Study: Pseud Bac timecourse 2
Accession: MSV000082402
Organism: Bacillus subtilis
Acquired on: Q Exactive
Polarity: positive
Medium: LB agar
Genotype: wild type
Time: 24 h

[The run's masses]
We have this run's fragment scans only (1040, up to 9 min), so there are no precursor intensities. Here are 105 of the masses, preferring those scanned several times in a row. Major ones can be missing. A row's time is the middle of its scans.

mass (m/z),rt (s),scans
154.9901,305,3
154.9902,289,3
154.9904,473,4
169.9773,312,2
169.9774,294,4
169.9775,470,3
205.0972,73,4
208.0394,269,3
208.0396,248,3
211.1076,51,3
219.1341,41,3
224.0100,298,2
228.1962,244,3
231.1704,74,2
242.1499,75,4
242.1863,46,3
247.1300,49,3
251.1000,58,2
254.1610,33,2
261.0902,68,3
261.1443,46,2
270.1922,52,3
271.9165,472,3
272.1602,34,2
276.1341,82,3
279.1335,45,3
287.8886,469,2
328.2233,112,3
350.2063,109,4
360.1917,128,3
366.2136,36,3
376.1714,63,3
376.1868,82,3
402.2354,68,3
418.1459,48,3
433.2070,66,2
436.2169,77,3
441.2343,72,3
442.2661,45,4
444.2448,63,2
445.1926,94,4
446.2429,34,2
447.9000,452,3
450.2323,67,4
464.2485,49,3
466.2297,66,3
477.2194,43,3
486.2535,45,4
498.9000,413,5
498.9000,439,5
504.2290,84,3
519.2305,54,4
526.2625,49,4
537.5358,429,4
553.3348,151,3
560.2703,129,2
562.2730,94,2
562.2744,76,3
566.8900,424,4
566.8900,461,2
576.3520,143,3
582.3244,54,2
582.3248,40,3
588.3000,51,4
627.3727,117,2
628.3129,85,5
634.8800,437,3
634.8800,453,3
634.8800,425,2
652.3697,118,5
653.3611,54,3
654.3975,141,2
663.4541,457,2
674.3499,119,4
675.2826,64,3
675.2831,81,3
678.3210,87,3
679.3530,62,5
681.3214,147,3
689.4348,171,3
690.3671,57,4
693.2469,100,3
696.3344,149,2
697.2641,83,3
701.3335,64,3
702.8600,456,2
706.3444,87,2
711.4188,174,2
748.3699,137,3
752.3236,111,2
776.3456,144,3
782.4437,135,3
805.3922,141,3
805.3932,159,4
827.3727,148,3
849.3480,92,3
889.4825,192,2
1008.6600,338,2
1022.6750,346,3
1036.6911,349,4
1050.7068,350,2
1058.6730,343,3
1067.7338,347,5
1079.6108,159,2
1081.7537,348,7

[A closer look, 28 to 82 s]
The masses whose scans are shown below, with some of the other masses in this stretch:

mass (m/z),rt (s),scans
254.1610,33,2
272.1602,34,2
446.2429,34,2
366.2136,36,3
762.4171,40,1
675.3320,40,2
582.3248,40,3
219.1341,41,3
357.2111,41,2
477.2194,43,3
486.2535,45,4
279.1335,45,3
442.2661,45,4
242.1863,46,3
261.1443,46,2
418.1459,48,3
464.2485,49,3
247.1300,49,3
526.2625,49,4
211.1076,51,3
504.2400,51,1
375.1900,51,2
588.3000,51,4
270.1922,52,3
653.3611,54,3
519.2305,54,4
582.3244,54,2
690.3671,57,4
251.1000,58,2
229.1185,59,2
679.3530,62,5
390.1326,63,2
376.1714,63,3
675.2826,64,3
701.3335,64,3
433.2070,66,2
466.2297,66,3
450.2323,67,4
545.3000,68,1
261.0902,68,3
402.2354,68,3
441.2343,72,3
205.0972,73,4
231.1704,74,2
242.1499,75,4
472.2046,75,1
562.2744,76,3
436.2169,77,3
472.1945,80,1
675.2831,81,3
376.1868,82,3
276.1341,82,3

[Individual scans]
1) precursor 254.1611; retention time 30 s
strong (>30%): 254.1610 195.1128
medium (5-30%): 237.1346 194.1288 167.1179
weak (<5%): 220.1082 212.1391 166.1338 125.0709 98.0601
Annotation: Tentatively Verpacamide A, NC(N)=NCCCC1NC(=O)C2CCCN2C1=O or a related isomer (C11H19N5O2, [M+H]+).
Fragment ions:
  254.1610: precursor
  237.1346: C11H17N4O2+ (loss of NH3)
  195.1128: C10H15N2O2+ (loss of CH5N3)
  194.1288: C10H16N3O+ (loss of CH4N2O)
  167.1179: C9H15N2O+ (loss of C2H5N3O)

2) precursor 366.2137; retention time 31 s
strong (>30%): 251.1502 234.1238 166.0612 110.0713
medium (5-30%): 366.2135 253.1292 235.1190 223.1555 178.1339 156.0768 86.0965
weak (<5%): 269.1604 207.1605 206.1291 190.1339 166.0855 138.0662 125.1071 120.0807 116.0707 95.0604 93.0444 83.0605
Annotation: Tentatively CC(C)CC(N)C(=O)NC(Cc1cnc[nH]1)C(=O)N1CCCC1C(=O)O or a related isomer (C17H27N5O4, [M+H]+).
Chance of each structure for C17H27N5O4 [M+H]+:
  CC(C)CC(N)C(=O)NC(Cc1cnc[nH]1)C(=O)N1CCCC1C(=O)O, p=0.39
  CCC(C)C(N)C(=O)NC(Cc1cnc[nH]1)C(=O)N1CCCC1C(=O)O, p=0.17
  something else, p=0.44
Fragment ions:
  366.2135: precursor
  253.1292: C11H17N4O3+
  251.1502: C12H19N4O2+
  235.1190: C11H15N4O2+
  234.1238: C12H16N3O2+
  223.1555: C11H19N4O+
  178.1339: C10H16N3+
  166.0612: C7H8N3O2+
  156.0768: C6H10N3O2+
  110.0713: C5H8N3+
  86.0965: C5H12N+

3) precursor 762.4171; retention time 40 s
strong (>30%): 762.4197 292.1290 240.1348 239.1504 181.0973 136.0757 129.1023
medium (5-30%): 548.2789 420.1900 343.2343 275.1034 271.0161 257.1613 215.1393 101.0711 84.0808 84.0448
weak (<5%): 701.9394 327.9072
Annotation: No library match. Formula: undetermined. Low-mass fragments fit 136.0757 C8H10NO+, 129.1023 C6H13N2O+, 101.0711 C4H9N2O+, 84.0808 C5H10N+, 84.0448 C4H6NO+. Often a marker: 136.0757 (tyrosine immonium), 84.0808 (lysine or pipecolate immonium), 84.0448 (glutamate or glutamine fragment); isomers are possible.

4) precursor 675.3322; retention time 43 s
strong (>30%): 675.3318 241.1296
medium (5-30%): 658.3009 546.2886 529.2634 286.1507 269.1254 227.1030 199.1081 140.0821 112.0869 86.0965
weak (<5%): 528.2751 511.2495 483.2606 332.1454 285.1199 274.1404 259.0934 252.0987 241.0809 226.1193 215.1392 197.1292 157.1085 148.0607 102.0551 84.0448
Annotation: Ion C27H47N8O12+, likely [M+H]+ of C27H46N8O12; structure open.
Chance of each structure for C27H46N8O12 [M+H]+:
  CCC(C)C(NC(=O)C(CCC(=O)O)NC(=O)C(N)CCCNC(=N)N)C(=O)NC(CCC(=O)O)C(=O)NC(CCC(=O)O)C(=O)O (in silico), p=0.09
  CC(C)CC(NC(=O)C(CCC(=O)O)NC(=O)C(N)CCCN=C(N)N)C(=O)NC(CCC(=O)O)C(=O)NC(CCC(=O)O)C(=O)O, p=0.08
  something else, p=0.83
Fragment ions:
  675.3318: precursor
  546.2886: C22H40N7O9+
  241.1296: C10H17N4O3+
  227.1030: C10H15N2O4+
  226.1193: C10H16N3O3+
  215.1392: C10H19N2O3+
  199.1081: C9H15N2O3+
  157.1085: C6H13N4O+
  140.0821: C6H10N3O+
  112.0869: C5H10N3+
  102.0551: C4H8NO2+
  86.0965: C5H12N+
  84.0448: C4H6NO+

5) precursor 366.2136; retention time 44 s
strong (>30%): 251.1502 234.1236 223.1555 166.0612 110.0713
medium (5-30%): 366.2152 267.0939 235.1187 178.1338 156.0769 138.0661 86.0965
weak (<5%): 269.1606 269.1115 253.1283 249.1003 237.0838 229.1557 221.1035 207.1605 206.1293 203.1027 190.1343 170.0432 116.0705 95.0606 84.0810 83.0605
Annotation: Tentatively CC(C)CC(N)C(=O)NC(Cc1cnc[nH]1)C(=O)N1CCCC1C(=O)O or a related isomer (C17H27N5O4, [M+H]+).
Chance of each structure for C17H27N5O4 [M+H]+:
  CC(C)CC(N)C(=O)NC(Cc1cnc[nH]1)C(=O)N1CCCC1C(=O)O, p=0.39
  CCC(C)C(N)C(=O)NC(Cc1cnc[nH]1)C(=O)N1CCCC1C(=O)O, p=0.17
  something else, p=0.44
Fragment ions:
  366.2152: precursor
  251.1502: C12H19N4O2+
  235.1187: C11H15N4O2+
  234.1236: C12H16N3O2+
  223.1555: C11H19N4O+
  178.1338: C10H16N3+
  166.0612: C7H8N3O2+
  156.0769: C6H10N3O2+
  138.0661: C6H8N3O+
  116.0705: C5H10NO2+
  110.0713: C5H8N3+
  86.0965: C5H12N+

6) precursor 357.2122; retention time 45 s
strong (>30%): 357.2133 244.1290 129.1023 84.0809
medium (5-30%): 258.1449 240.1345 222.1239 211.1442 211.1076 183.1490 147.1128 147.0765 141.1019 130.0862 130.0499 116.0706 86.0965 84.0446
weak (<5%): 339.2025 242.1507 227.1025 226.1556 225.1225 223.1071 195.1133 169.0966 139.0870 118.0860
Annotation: Ion C16H29N4O5+, likely [M+H]+ of C16H28N4O5; structure open.
Fragment ions:
  357.2133: precursor
  258.1449: C11H20N3O4+ (loss of C5H9NO)
  244.1290: C10H18N3O4+
  240.1345: C11H18N3O3+
  227.1025: C10H15N2O4+
  222.1239: C11H16N3O2+
  211.1442: C11H19N2O2+
  211.1076: C10H15N2O3+
  183.1490: C10H19N2O+
  169.0966: C8H13N2O2+
  147.1128: C6H15N2O2+
  147.0765: C5H11N2O3+
  141.1019: C7H13N2O+
  130.0862: C6H12NO2+
  130.0499: C5H8NO3+
  129.1023: C6H13N2O+
  118.0860: C5H12NO2+
  116.0706: C5H10NO2+
  86.0965: C5H12N+
  84.0809: C5H10N+
  84.0446: C4H6NO+

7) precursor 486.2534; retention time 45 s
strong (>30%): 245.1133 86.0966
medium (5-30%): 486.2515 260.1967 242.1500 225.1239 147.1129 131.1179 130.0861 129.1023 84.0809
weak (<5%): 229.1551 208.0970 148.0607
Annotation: Tentative composition C21H36N5O8+.
Fragment ions:
  486.2515: precursor
  260.1967: C12H26N3O3+
  245.1133: C10H17N2O5+
  242.1500: C11H20N3O3+
  225.1239: C11H17N2O3+
  208.0970: C11H14NO3+
  147.1129: C6H15N2O2+
  131.1179: C6H15N2O+
  130.0861: C6H12NO2+
  129.1023: C6H13N2O+
  86.0966: C5H12N+
  84.0809: C5H10N+

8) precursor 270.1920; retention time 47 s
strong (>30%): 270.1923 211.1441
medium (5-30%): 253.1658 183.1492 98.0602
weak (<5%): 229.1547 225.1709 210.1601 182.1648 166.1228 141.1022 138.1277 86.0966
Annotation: Tentatively cyclo(L-Leu-Arg), CC(C)CC1NC(=O)C(CCCNC(=N)N)NC1=O or a related isomer (C12H23N5O2, [M+H]+). Class: Carboxylic acids and derivatives.
Chance of each structure for C12H23N5O2 [M+H]+:
  cyclo(L-Leu-Arg), CC(C)CC1NC(=O)C(CCCNC(=N)N)NC1=O, p=0.36
  CCC(C)C1NC(=O)C(CCCNC(=N)N)NC1=O (in silico), p=0.08
  something else, p=0.56
Fragment ions:
  270.1923: precursor
  253.1658: C12H21N4O2+ (loss of NH3)
  211.1441: C11H19N2O2+ (loss of CH5N3)
  183.1492: C10H19N2O+ (loss of C2H5N3O)
  98.0602: C5H8NO+

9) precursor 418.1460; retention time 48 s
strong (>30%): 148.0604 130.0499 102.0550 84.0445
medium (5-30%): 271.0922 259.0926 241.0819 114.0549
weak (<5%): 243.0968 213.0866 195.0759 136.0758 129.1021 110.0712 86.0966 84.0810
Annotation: Ion C16H24N3O10+, likely [M+H]+ of C16H23N3O10; structure open.
Fragment ions:
  271.0922: C11H15N2O6+
  259.0926: C10H15N2O6+
  241.0819: C10H13N2O5+
  148.0604: C5H10NO4+
  130.0499: C5H8NO3+
  114.0549: C5H8NO2+
  102.0550: C4H8NO2+
  84.0445: C4H6NO+

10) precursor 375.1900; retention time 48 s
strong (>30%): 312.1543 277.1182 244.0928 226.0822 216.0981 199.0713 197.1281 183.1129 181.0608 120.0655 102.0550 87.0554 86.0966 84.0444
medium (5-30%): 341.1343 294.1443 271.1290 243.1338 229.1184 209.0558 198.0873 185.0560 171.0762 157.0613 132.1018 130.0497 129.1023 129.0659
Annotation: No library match. Formula: undetermined. Low-mass fragments fit 171.0762 C7H11N2O3+, 157.0613 C6H9N2O3+, 132.1018 C6H14NO2+, 130.0497 C5H8NO3+, 129.1023 C6H13N2O+, 129.0659 C5H9N2O2+, 120.0655 C4H10NO3+, 102.0550 C4H8NO2+, 87.0554 C3H7N2O+, 86.0966 C5H12N+, 84.0444 C4H6NO+. Often a marker: 86.0966 (leucine or isoleucine immonium), 84.0444 (glutamate or glutamine fragment); isomers are possible.

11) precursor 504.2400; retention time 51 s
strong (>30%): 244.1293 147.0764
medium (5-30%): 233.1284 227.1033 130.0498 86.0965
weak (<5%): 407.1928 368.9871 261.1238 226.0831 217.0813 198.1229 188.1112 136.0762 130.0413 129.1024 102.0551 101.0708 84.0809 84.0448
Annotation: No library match. Ranked ion formulas (unconfirmed): C18H38N3O13+, score 0.53. Under C18H38N3O13+: assigned product ions: 261.1238 C14H17N2O3+, 244.1293 C10H18N3O4+, 233.1284 C13H17N2O2+, 227.1033 C10H15N2O4+, 147.0764 C5H11N2O3+, 136.0762 C8H10NO+, 130.0498 C5H8NO3+, 129.1024 C6H13N2O+, 86.0965 C5H12N+.

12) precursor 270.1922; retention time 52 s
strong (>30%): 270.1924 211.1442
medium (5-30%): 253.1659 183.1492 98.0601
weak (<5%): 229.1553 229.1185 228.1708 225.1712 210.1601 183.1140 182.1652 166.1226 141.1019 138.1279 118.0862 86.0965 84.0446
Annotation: Tentatively cyclo(L-Leu-Arg), CC(C)CC1NC(=O)C(CCCNC(=N)N)NC1=O or a related isomer (C12H23N5O2, [M+H]+).
Chance of each structure for C12H23N5O2 [M+H]+:
  cyclo(L-Leu-Arg), CC(C)CC1NC(=O)C(CCCNC(=N)N)NC1=O, p=0.42
  CCC(C)C1NC(=O)C(CCCNC(=N)N)NC1=O (in silico), p=0.08
  something else, p=0.50
Fragment ions:
  270.1924: precursor
  253.1659: C12H21N4O2+ (loss of NH3)
  211.1442: C11H19N2O2+ (loss of CH5N3)
  183.1492: C10H19N2O+ (loss of C2H5N3O)
  98.0601: C5H8NO+

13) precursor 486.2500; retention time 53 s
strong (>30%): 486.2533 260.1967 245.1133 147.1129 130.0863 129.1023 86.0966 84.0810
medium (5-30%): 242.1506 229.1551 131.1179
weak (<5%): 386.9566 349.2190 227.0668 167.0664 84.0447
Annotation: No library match. Formula: undetermined. Low-mass fragments fit 147.1129 C6H15N2O2+, 131.1179 C6H15N2O+, 130.0863 C6H12NO2+, 129.1023 C6H13N2O+, 86.0966 C5H12N+, 84.0810 C5H10N+. Often a marker: 86.0966 (leucine or isoleucine immonium), 84.0810 (lysine or pipecolate immonium); isomers are possible.

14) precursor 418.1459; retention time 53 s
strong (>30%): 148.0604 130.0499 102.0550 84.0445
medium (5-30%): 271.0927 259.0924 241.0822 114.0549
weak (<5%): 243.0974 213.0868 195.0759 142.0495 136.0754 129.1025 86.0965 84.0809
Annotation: Ion C16H24N3O10+, likely [M+H]+ of C16H23N3O10; structure open.
Fragment ions:
  271.0927: C11H15N2O6+
  259.0924: C10H15N2O6+
  241.0822: C10H13N2O5+
  148.0604: C5H10NO4+
  130.0499: C5H8NO3+
  114.0549: C5H8NO2+
  102.0550: C4H8NO2+
  84.0445: C4H6NO+

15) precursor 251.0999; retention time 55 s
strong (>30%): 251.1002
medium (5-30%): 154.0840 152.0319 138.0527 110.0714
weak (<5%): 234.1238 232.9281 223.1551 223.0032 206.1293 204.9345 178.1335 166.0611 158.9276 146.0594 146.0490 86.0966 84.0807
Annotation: Ion C10H16N2NaO4+, likely [M+Na]+ of C10H16N2O4; structure open. Class: Carboxylic acids and derivatives.
Fragment ions:
  251.1002: precursor
  154.0840: C6H13NNaO2+ (loss of C4H3NO2)
  152.0319: C5H7NNaO3+ (loss of C5H9NO)
  146.0594: C9H8NO+
  138.0527: C5H9NNaO2+
  86.0966: C5H12N+
  84.0807: C5H10N+

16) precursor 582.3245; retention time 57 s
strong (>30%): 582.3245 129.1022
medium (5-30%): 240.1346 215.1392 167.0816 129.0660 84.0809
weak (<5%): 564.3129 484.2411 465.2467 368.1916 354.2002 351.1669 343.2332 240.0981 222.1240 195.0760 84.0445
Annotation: Ion C26H44N7O8+, likely [M+H]+ of C26H43N7O8; structure open.
Chance of each structure for C26H43N7O8 [M+H]+:
  CC(C)C(NC(=O)C1CCCN1C(=O)C(CCCCN)NC(=O)C(CCC(N)=O)NC(=O)C1CCC(=O)N1)C(=O)O (in silico), p=0.19
  something else, p=0.81
Fragment ions:
  582.3245: precursor
  240.1346: C11H18N3O3+
  215.1392: C10H19N2O3+
  195.0760: C9H11N2O3+
  167.0816: C8H11N2O2+
  129.1022: C6H13N2O+
  129.0660: C5H9N2O2+
  84.0809: C5H10N+

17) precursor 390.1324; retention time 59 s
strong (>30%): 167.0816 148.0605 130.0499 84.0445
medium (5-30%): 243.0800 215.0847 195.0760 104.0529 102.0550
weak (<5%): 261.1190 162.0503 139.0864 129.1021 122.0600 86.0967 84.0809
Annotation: Composition C15H24N3O7S+; not identified further. This scan alone may not settle the call.
Chance of each structure:
  Glu-Met-Glu, CSCCC(NC(=O)C(N)CCC(=O)O)C(=O)NC(CCC(=O)O)C(=O)O as [M+H-H2O]+, p=0.21
  CSCCC(NC(=O)C1CCC(=O)N1)C(=O)NC(CCC(=O)O)C(=O)O as [M+H]+ (in silico), p=0.12
  something else, p=0.67
Fragment ions:
  243.0800: C10H15N2O3S+
  215.0847: C9H15N2O2S+
  195.0760: C9H11N2O3+
  167.0816: C8H11N2O2+
  148.0605: C5H10NO4+
  130.0499: C5H8NO3+
  104.0529: C4H10NS+
  102.0550: C4H8NO2+
  84.0445: C4H6NO+

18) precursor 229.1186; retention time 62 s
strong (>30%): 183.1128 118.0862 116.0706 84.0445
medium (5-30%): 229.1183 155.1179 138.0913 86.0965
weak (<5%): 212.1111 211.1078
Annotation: Appears at about the same time as scan 15, and together they fit one molecule, C10H16N2O4, as [M+Na]+ there and [M+H]+ here. [M+H]+ of C10H16N2O4. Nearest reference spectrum Pyroglutamylvaline, CC(C)C(NC(=O)C1CCC(=O)N1)C(=O)O; the fit is partial, so an isomer is as likely.
Fragment ions:
  229.1183: precursor
  211.1078: C10H15N2O3+ (loss of H2O)
  183.1128: C9H15N2O2+ (loss of CH2O2)
  155.1179: C8H15N2O+ (loss of C2H2O3)
  138.0913: C8H12NO+ (loss of C2H5NO3)
  118.0862: C5H12NO2+
  116.0706: C5H10NO2+
  86.0965: C5H12N+
  84.0445: C4H6NO+

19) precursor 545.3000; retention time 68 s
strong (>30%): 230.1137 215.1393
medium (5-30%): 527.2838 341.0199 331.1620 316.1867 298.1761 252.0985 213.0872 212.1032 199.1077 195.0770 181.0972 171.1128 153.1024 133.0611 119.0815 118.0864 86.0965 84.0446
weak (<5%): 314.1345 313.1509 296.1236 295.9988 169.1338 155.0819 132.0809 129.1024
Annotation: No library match. Ranked ion formulas (unconfirmed): C25H45N4O7S+, score 0.12. Low-mass fragments fit 171.1128 C8H15N2O2+, 153.1024 C8H13N2O+, 119.0815 C4H11N2O2+, 118.0864 C5H12NO2+, 86.0965 C5H12N+, 84.0446 C4H6NO+. Often a marker: 86.0965 (leucine or isoleucine immonium); isomers are possible.

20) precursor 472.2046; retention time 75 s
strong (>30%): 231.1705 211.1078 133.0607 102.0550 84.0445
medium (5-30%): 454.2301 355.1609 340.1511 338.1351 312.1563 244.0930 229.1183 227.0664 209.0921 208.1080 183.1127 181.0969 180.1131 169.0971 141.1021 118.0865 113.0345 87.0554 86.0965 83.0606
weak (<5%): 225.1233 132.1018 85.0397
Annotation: Ion C19H30N5O9+, likely [M+H]+ of C19H29N5O9; structure open.
Fragment ions:
  355.1609: C15H23N4O6+
  340.1511: C15H22N3O6+
  338.1351: C15H20N3O6+
  312.1563: C14H22N3O5+
  244.0930: C9H14N3O5+
  231.1705: C11H23N2O3+
  229.1183: C10H17N2O4+
  227.0664: C9H11N2O5+
  211.1078: C10H15N2O3+
  209.0921: C10H13N2O3+
  208.1080: C10H14N3O2+
  183.1127: C9H15N2O2+
  181.0969: C9H13N2O2+
  180.1131: C9H14N3O+
  169.0971: C8H13N2O2+
  141.1021: C7H13N2O+
  133.0607: C4H9N2O3+
  132.1018: C6H14NO2+
  118.0865: C5H12NO2+
  113.0345: C4H5N2O2+
  102.0550: C4H8NO2+
  87.0554: C3H7N2O+
  86.0965: C5H12N+
  84.0445: C4H6NO+
  83.0606: C4H7N2+

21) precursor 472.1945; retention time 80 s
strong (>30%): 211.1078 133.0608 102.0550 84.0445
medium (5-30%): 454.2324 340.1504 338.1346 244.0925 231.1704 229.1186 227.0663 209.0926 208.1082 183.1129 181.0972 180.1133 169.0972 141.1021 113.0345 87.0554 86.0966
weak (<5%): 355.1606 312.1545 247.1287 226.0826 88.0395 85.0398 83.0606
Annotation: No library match. Formula: undetermined. Low-mass fragments fit 169.0972 C8H13N2O2+, 141.1021 C7H13N2O+, 113.0345 C4H5N2O2+, 102.0550 C4H8NO2+, 87.0554 C3H7N2O+, 86.0966 C5H12N+, 84.0445 C4H6NO+. Often a marker: 84.0445 (glutamate or glutamine fragment); isomers are possible.

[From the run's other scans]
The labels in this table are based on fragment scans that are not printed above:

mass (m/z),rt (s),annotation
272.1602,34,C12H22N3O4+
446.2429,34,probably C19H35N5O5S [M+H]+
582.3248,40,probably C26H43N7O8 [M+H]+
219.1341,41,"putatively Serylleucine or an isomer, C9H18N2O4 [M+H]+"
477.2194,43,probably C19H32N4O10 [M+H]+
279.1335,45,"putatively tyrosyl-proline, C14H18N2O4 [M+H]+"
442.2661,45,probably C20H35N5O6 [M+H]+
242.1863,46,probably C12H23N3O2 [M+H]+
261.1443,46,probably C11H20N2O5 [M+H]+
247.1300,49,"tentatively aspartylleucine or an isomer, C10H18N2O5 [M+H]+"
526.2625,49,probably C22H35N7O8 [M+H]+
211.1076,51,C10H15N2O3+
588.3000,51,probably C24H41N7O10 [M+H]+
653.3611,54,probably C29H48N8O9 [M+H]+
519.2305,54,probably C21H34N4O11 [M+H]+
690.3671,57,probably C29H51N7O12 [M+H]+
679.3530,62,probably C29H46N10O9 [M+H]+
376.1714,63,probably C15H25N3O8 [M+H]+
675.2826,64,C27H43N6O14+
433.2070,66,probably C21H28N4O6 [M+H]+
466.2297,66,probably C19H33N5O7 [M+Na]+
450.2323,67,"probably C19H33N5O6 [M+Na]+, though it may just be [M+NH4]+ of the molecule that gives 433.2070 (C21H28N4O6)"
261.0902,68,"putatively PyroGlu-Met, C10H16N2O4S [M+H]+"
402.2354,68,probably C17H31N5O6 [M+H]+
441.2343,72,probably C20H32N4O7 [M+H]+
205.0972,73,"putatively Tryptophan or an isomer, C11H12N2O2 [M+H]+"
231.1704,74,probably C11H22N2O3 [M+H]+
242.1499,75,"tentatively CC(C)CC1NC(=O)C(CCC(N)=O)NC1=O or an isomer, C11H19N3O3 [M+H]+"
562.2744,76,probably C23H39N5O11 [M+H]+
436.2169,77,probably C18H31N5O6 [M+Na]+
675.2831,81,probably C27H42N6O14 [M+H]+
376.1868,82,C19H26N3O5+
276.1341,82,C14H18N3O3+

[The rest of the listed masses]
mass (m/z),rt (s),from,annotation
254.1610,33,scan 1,"tentatively Verpacamide A or an isomer, C11H19N5O2 [M+H]+"
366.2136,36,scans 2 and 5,"tentatively CC(C)CC(N)C(=O)NC(Cc1cnc[nH]1)C(=O)N1CCCC1C(=O)O or an isomer, C17H27N5O4 [M+H]+"
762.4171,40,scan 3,not assigned
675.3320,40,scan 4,probably C27H46N8O12 [M+H]+
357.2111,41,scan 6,probably C16H28N4O5 [M+H]+
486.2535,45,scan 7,tentatively C21H36N5O8+
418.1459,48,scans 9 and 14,probably C16H23N3O10 [M+H]+
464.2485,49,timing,probably [M+Na]+ of the molecule that gives 442.2661 (C20H35N5O6)
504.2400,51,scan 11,not assigned
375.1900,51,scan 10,not assigned
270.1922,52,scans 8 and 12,"tentatively cyclo(L-Leu-Arg) or an isomer, C12H23N5O2 [M+H]+"
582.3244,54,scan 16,probably C26H43N7O8 [M+H]+
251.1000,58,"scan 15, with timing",probably [M+Na]+ of the molecule that gives 229.1185 (tentatively Pyroglutamylvaline or an isomer)
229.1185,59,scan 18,"tentatively Pyroglutamylvaline or an isomer, C10H16N2O4 [M+H]+"
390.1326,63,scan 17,probably C15H24N3O7S+
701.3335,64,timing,probably [M+Na]+ of the molecule that gives 679.3530 (C29H46N10O9)
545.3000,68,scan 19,not assigned
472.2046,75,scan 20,probably C19H29N5O9 [M+H]+
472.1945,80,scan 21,not assigned

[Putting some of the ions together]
- At 45 s, 2 masses probably come from one molecule, C20H35N5O6: 442.2661 [M+H]+ and 464.2485 [M+Na]+.
- At 59 s, 2 masses probably come from one molecule, tentatively Pyroglutamylvaline or an isomer (C10H16N2O4): 229.1185 [M+H]+ and 251.1000 [M+Na]+.
- At 62 s, 2 masses probably come from one molecule, C29H46N10O9: 679.3530 [M+H]+ and 701.3335 [M+Na]+.